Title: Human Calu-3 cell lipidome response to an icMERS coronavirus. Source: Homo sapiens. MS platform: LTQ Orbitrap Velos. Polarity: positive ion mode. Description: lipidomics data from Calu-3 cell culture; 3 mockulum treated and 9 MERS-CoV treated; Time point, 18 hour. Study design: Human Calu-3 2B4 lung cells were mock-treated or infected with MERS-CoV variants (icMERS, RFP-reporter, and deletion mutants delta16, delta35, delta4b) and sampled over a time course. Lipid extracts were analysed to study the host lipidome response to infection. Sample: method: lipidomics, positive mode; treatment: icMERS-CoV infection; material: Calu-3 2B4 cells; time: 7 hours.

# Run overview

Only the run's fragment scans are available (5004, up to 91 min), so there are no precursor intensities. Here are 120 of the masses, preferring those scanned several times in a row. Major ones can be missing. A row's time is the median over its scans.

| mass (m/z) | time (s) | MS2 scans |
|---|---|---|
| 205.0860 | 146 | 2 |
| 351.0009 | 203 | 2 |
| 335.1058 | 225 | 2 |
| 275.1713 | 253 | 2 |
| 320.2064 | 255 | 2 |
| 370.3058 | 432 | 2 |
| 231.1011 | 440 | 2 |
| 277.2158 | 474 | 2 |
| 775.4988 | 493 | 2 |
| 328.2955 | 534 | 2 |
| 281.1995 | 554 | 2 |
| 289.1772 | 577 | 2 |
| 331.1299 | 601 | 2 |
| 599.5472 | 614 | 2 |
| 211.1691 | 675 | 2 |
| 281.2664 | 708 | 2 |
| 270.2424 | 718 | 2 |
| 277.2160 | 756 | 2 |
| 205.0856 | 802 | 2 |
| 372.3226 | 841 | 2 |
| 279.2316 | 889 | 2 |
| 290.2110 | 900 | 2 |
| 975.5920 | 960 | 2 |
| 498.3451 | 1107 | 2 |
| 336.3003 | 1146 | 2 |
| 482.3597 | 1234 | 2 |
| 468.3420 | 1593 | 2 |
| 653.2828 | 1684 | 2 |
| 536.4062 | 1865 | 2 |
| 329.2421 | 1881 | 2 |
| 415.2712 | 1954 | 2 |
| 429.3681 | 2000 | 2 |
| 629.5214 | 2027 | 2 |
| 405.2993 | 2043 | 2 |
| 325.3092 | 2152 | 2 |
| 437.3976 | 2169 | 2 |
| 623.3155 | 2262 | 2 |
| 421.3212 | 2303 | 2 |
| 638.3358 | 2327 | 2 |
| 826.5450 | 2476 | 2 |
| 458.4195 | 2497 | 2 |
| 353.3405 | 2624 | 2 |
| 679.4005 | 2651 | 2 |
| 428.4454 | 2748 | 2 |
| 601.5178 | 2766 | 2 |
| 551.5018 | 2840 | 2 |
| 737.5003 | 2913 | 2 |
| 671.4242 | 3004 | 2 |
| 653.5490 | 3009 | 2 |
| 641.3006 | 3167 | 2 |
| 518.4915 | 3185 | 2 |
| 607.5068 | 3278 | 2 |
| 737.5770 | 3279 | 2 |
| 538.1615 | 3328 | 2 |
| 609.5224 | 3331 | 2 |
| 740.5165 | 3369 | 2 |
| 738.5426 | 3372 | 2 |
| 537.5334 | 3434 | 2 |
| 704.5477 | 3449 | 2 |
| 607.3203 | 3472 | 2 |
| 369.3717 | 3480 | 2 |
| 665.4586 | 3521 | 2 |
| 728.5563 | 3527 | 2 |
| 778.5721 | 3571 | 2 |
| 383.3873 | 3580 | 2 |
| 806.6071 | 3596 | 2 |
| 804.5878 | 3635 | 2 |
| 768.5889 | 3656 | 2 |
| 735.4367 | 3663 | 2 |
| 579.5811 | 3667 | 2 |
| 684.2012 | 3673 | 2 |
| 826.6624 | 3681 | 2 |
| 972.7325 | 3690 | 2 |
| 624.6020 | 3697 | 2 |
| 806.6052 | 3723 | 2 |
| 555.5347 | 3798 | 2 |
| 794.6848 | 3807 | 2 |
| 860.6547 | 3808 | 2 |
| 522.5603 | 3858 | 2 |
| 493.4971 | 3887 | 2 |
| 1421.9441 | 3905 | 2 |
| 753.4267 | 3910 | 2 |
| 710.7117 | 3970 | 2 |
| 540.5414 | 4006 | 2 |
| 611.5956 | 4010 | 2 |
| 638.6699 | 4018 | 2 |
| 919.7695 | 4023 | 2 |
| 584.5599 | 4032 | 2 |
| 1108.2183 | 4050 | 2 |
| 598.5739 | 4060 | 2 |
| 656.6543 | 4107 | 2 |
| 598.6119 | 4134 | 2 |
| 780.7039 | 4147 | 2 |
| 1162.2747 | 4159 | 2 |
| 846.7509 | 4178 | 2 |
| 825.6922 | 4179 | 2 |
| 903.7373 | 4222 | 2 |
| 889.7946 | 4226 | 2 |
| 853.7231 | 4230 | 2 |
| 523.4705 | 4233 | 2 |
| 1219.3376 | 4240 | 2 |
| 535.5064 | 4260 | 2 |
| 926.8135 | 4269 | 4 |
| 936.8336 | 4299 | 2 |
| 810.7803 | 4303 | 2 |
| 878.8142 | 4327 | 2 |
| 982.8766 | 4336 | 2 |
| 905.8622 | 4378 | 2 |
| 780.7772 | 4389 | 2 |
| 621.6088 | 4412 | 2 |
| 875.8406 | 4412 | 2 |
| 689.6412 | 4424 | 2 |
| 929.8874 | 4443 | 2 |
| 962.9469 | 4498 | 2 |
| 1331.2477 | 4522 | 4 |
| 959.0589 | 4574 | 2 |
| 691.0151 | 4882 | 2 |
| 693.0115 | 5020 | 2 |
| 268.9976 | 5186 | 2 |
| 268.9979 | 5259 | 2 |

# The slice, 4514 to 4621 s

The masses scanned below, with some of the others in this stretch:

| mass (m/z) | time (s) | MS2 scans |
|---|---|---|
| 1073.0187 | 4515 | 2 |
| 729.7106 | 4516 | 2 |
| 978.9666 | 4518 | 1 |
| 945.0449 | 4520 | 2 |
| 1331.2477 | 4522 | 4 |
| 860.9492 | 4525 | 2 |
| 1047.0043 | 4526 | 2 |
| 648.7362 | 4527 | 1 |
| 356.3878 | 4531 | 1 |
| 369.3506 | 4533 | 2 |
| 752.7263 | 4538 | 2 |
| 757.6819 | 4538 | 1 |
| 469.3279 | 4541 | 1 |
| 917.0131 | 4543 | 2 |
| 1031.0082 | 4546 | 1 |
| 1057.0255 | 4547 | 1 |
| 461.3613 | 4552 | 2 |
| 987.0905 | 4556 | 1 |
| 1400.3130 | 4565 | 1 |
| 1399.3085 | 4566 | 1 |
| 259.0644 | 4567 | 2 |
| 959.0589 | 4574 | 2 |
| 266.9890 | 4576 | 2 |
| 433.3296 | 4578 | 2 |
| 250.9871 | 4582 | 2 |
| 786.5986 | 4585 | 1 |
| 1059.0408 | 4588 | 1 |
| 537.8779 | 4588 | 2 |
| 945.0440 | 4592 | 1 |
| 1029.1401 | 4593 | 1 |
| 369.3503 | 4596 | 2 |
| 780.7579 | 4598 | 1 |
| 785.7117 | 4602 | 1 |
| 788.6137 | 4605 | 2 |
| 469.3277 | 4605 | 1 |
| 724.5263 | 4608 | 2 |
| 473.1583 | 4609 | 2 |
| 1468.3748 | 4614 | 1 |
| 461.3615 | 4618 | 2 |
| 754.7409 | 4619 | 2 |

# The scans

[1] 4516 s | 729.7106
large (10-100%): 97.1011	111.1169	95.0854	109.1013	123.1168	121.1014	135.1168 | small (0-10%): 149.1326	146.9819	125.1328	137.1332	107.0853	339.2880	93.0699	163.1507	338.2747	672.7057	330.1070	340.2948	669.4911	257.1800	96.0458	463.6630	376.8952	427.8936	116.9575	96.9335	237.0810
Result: Best ion formula, uncertain: C49H93O3+. This scan alone may not settle the call. Confidence 0.75.
Annotated peaks: 149.1326 = C11H17+; 137.1332 = C10H17+; 135.1168 = C10H15+; 125.1328 = C9H17+; 123.1168 = C9H15+; 121.1014 = C9H13+; 111.1169 = C8H15+; 109.1013 = C8H13+; 107.0853 = C8H11+; 97.1011 = C7H13+; 95.0854 = C7H11+; 93.0699 = C7H9+

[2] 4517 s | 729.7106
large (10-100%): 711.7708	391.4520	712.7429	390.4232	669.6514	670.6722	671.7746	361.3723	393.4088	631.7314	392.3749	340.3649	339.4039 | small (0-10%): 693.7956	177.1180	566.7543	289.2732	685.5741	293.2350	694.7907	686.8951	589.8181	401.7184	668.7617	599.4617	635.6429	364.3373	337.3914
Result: Best ion formula, uncertain: C49H93O3+. This scan alone may not settle the call. Some main peaks are unassigned, so the spectrum may be mixed.

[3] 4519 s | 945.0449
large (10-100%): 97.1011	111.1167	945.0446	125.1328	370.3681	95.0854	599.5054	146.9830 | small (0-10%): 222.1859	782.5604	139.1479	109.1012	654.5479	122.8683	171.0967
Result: Low-mass fragments fit 139.1479 C10H19+, 125.1328 C9H17+, 111.1167 C8H15+, 109.1012 C8H13+, 97.1011 C7H13+, 95.0854 C7H11+. No confident formula. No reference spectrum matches.

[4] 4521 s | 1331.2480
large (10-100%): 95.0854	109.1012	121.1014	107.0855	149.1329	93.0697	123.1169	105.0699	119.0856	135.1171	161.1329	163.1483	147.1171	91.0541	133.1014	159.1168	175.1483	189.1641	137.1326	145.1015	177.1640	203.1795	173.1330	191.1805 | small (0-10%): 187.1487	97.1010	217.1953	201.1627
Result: Low-mass fragments fit 173.1330 C13H17+, 163.1483 C12H19+, 161.1329 C12H17+, 159.1168 C12H15+, 149.1329 C11H17+, 147.1171 C11H15+, 145.1015 C11H13+, 137.1326 C10H17+, 135.1171 C10H15+, 133.1014 C10H13+, 123.1169 C9H15+, 121.1014 C9H13+, 119.0856 C9H11+, 109.1012 C8H13+, 107.0855 C8H11+, 105.0699 C8H9+, 97.1010 C7H13+, 95.0854 C7H11+, 93.0697 C7H9+, 91.0541 C7H7+. Possible markers: 91.0541 (benzyl or tropylium). No confident formula. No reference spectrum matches.

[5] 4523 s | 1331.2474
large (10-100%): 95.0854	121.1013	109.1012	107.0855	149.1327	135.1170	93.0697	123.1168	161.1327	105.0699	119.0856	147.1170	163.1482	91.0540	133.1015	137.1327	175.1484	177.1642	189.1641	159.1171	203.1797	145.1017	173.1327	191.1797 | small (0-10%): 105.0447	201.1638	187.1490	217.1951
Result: Low-mass fragments fit 173.1327 C13H17+, 163.1482 C12H19+, 161.1327 C12H17+, 159.1171 C12H15+, 149.1327 C11H17+, 147.1170 C11H15+, 145.1017 C11H13+, 137.1327 C10H17+, 135.1170 C10H15+, 133.1015 C10H13+, 123.1168 C9H15+, 121.1013 C9H13+, 119.0856 C9H11+, 109.1012 C8H13+, 107.0855 C8H11+, 105.0699 C8H9+, 105.0447 C6H5N2+, 95.0854 C7H11+, 93.0697 C7H9+, 91.0540 C7H7+. Possible markers: 91.0540 (benzyl or tropylium). No confident formula. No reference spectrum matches.

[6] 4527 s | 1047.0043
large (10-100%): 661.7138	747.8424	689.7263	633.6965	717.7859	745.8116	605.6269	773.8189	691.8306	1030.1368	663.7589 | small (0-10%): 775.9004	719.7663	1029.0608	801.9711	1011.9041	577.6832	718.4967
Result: Best ion formula, uncertain: C67H132NO6+.

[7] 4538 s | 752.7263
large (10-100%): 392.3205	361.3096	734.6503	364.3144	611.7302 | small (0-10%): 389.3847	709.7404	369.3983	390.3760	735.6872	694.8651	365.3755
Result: Best ion formula, uncertain: C51H94NO2+. This scan alone may not settle the call. Some main peaks are unassigned, so the spectrum may be mixed.

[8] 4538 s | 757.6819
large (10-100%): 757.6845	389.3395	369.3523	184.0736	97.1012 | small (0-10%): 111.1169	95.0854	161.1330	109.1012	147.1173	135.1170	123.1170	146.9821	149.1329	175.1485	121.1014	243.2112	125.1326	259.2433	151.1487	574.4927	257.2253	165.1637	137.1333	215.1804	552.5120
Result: Probably CE 24:1, C51H90O2, as [M+Na]+. Confidence 0.72.
Annotated peaks: 757.6845 = precursor; 389.3395 = C24H46NaO2+; 369.3523 = C27H45+; 175.1485 = C13H19+; 161.1330 = C12H17+; 149.1329 = C11H17+; 147.1173 = C11H15+; 135.1170 = C10H15+; 123.1170 = C9H15+; 121.1014 = C9H13+; 111.1169 = C8H15+; 109.1012 = C8H13+; 97.1012 = C7H13+; 95.0854 = C7H11+

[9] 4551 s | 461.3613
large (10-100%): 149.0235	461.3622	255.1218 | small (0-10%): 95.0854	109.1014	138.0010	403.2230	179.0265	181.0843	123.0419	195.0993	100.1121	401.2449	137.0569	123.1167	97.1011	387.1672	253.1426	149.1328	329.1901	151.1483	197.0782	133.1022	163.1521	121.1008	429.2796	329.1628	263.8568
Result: Likely formula C29H48O4 ([M+H]+, ion C29H49O4+). Confidence 0.80. Class: Benzene and substituted derivatives. This scan alone may not settle the call.
Chance of each structure for C29H48O4 [M+H]+: 1-O-decyl 2-O-undecyl benzene-1,2-dicarboxylate, CCCCCCCCCCCOC(=O)c1ccccc1C(=O)OCCCCCCCCCC 0.12; 2-henicosoxycarbonylbenzoic acid, CCCCCCCCCCCCCCCCCCCCCOC(=O)c1ccccc1C(=O)O 0.04; 1-O-octyl 2-O-tridecyl benzene-1,2-dicarboxylate, CCCCCCCCCCCCCOC(=O)c1ccccc1C(=O)OCCCCCCCC 0.03; not listed 0.81
Annotated peaks: 461.3622 = precursor; 253.1426 = C14H21O4+; 149.0235 = C8H5O3+; 123.1167 = C9H15+; 109.1014 = C8H13+; 97.1011 = C7H13+; 95.0854 = C7H11+

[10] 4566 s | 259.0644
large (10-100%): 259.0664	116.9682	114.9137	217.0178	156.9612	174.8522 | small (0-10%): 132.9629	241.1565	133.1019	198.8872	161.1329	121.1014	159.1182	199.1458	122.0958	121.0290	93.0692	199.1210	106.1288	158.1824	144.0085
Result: Neutral losses: C3H6 to 217.0178. Low-mass fragments fit 133.1019 C10H13+, 121.1014 C9H13+. No confident formula. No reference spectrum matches.

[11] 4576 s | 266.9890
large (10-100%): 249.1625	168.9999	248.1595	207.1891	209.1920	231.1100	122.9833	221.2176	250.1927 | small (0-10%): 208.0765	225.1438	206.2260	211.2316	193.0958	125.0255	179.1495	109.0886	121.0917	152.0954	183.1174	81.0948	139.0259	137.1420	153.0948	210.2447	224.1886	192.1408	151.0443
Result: Reads as inorganic or metal-containing ion. This scan alone may not settle the call. Confidence 0.78.

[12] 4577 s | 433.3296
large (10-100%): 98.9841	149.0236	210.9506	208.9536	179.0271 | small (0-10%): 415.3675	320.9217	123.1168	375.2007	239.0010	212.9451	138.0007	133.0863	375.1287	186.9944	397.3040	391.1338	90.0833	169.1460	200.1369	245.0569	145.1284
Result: Best ion formula, uncertain: C27H45O4+.

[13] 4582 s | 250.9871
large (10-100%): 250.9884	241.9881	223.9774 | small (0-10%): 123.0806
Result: Reads as inorganic or metal-containing ion. Confidence 0.80.

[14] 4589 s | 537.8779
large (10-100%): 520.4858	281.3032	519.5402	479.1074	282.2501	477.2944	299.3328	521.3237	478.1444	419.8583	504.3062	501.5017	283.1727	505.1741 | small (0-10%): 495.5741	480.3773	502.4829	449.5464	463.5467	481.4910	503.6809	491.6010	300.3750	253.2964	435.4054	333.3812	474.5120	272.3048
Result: Reads as inorganic or metal-containing ion. This scan alone may not settle the call. Confidence 0.78.

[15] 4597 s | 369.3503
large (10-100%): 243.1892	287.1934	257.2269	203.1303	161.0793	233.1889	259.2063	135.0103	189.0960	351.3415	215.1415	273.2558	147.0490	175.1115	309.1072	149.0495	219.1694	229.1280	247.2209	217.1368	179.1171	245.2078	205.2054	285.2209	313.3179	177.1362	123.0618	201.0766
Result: The ion is C27H45+. This scan alone may not settle the call. Some main peaks are unassigned, so the spectrum may be mixed.

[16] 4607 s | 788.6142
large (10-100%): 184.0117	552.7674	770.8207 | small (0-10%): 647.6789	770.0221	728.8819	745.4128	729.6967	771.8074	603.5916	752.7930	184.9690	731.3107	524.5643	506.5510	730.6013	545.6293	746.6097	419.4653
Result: Best ion formula, uncertain: C44H87NO8P+.

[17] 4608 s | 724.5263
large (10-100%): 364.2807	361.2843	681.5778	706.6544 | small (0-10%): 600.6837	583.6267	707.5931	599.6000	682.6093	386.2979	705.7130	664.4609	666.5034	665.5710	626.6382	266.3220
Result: The ion is C41H75NO7P+. This scan alone may not settle the call.

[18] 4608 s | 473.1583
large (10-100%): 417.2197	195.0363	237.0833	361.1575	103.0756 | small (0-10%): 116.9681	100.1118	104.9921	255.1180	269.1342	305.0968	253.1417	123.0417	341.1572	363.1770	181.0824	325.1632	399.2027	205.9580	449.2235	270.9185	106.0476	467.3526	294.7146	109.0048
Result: The ion at 237.0833 would be the monomer if this is a proton-bound dimer. Low-mass fragments fit 103.0756 C5H11O2+, 100.1118 C6H14N+. No confident formula. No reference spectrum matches.

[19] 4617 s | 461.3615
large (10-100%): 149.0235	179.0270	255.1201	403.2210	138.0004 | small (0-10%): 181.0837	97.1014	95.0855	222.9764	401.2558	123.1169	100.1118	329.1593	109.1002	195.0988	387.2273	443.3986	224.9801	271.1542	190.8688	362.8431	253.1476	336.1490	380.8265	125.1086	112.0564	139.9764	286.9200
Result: Best ion formula, uncertain: C29H49O4+. Confidence 0.72.
Chance of each structure for C29H48O4 [M+H]+: 1-O-decyl 2-O-undecyl benzene-1,2-dicarboxylate, CCCCCCCCCCCOC(=O)c1ccccc1C(=O)OCCCCCCCCCC 0.11; 2-henicosoxycarbonylbenzoic acid, CCCCCCCCCCCCCCCCCCCCCOC(=O)c1ccccc1C(=O)O 0.04; not listed 0.85
Annotated peaks: 149.0235 = C8H5O3+; 123.1169 = C9H15+; 97.1014 = C7H13+; 95.0855 = C7H11+

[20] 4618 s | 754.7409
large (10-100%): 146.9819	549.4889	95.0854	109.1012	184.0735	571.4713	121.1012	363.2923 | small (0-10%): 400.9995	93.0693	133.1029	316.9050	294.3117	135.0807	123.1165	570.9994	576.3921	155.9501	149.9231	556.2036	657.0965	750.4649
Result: Low-mass fragments fit 135.0807 C9H11O+, 123.1165 C9H15+, 121.1012 C9H13+, 109.1012 C8H13+, 95.0854 C7H11+, 93.0693 C7H9+. No confident formula. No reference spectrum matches.

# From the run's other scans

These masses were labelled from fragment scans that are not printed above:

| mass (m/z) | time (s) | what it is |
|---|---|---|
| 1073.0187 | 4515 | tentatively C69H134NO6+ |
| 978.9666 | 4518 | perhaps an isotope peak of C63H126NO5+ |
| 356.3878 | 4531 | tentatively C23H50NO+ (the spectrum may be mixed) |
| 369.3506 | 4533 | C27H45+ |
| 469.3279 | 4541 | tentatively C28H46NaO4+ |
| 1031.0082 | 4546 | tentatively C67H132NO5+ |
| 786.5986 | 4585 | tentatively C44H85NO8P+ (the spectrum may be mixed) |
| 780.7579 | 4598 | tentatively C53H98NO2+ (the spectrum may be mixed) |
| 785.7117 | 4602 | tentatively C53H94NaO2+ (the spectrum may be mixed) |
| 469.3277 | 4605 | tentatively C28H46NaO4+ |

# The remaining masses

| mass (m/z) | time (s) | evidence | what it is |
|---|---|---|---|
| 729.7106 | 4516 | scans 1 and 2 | tentatively C49H93O3+ |
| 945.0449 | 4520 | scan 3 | unknown |
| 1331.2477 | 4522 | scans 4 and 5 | unknown |
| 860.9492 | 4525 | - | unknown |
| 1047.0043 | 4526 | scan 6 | tentatively C67H132NO6+ |
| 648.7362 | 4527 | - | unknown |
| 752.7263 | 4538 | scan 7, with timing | probably [M+NH4]+ of the molecule that gives 757.6819 (likely CE 24:1) |
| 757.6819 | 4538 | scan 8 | likely CE 24:1, C51H90O2 [M+Na]+ |
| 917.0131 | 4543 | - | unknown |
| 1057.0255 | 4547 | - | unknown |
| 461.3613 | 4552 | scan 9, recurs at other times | probably C29H48O4 [M+H]+ (perhaps background, or a peak's tail) |
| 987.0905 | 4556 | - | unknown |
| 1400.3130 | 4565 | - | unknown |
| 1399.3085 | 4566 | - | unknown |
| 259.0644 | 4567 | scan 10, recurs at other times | unknown (perhaps background, or a peak's tail) |
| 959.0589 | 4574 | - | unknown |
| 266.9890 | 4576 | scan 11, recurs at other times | probably an inorganic or metal-containing ion (perhaps background, or a peak's tail) |
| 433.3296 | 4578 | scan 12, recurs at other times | tentatively C27H45O4+ (perhaps background, or a peak's tail) |
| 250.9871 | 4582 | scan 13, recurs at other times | probably an inorganic or metal-containing ion (perhaps background, or a peak's tail) |
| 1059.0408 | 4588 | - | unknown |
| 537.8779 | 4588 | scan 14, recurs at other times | probably an inorganic or metal-containing ion (perhaps background, or a peak's tail) |
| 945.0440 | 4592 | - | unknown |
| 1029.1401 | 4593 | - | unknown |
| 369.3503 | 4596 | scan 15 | probably C27H45+ (the spectrum may be mixed) |
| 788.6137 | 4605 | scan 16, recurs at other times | tentatively C44H87NO8P+ (perhaps background, or a peak's tail) |
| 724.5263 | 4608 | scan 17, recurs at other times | probably C41H75NO7P+ (perhaps background, or a peak's tail) |
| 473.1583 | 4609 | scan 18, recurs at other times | unknown (perhaps background, or a peak's tail) |
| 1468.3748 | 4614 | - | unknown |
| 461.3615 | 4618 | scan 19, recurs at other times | tentatively C29H49O4+ (perhaps background, or a peak's tail) |
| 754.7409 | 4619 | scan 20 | unknown |

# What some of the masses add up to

- At 4538 s, 2 masses probably come from one molecule, likely CE 24:1 (C51H90O2): 757.6819 [M+Na]+ and 752.7263 [M+NH4]+.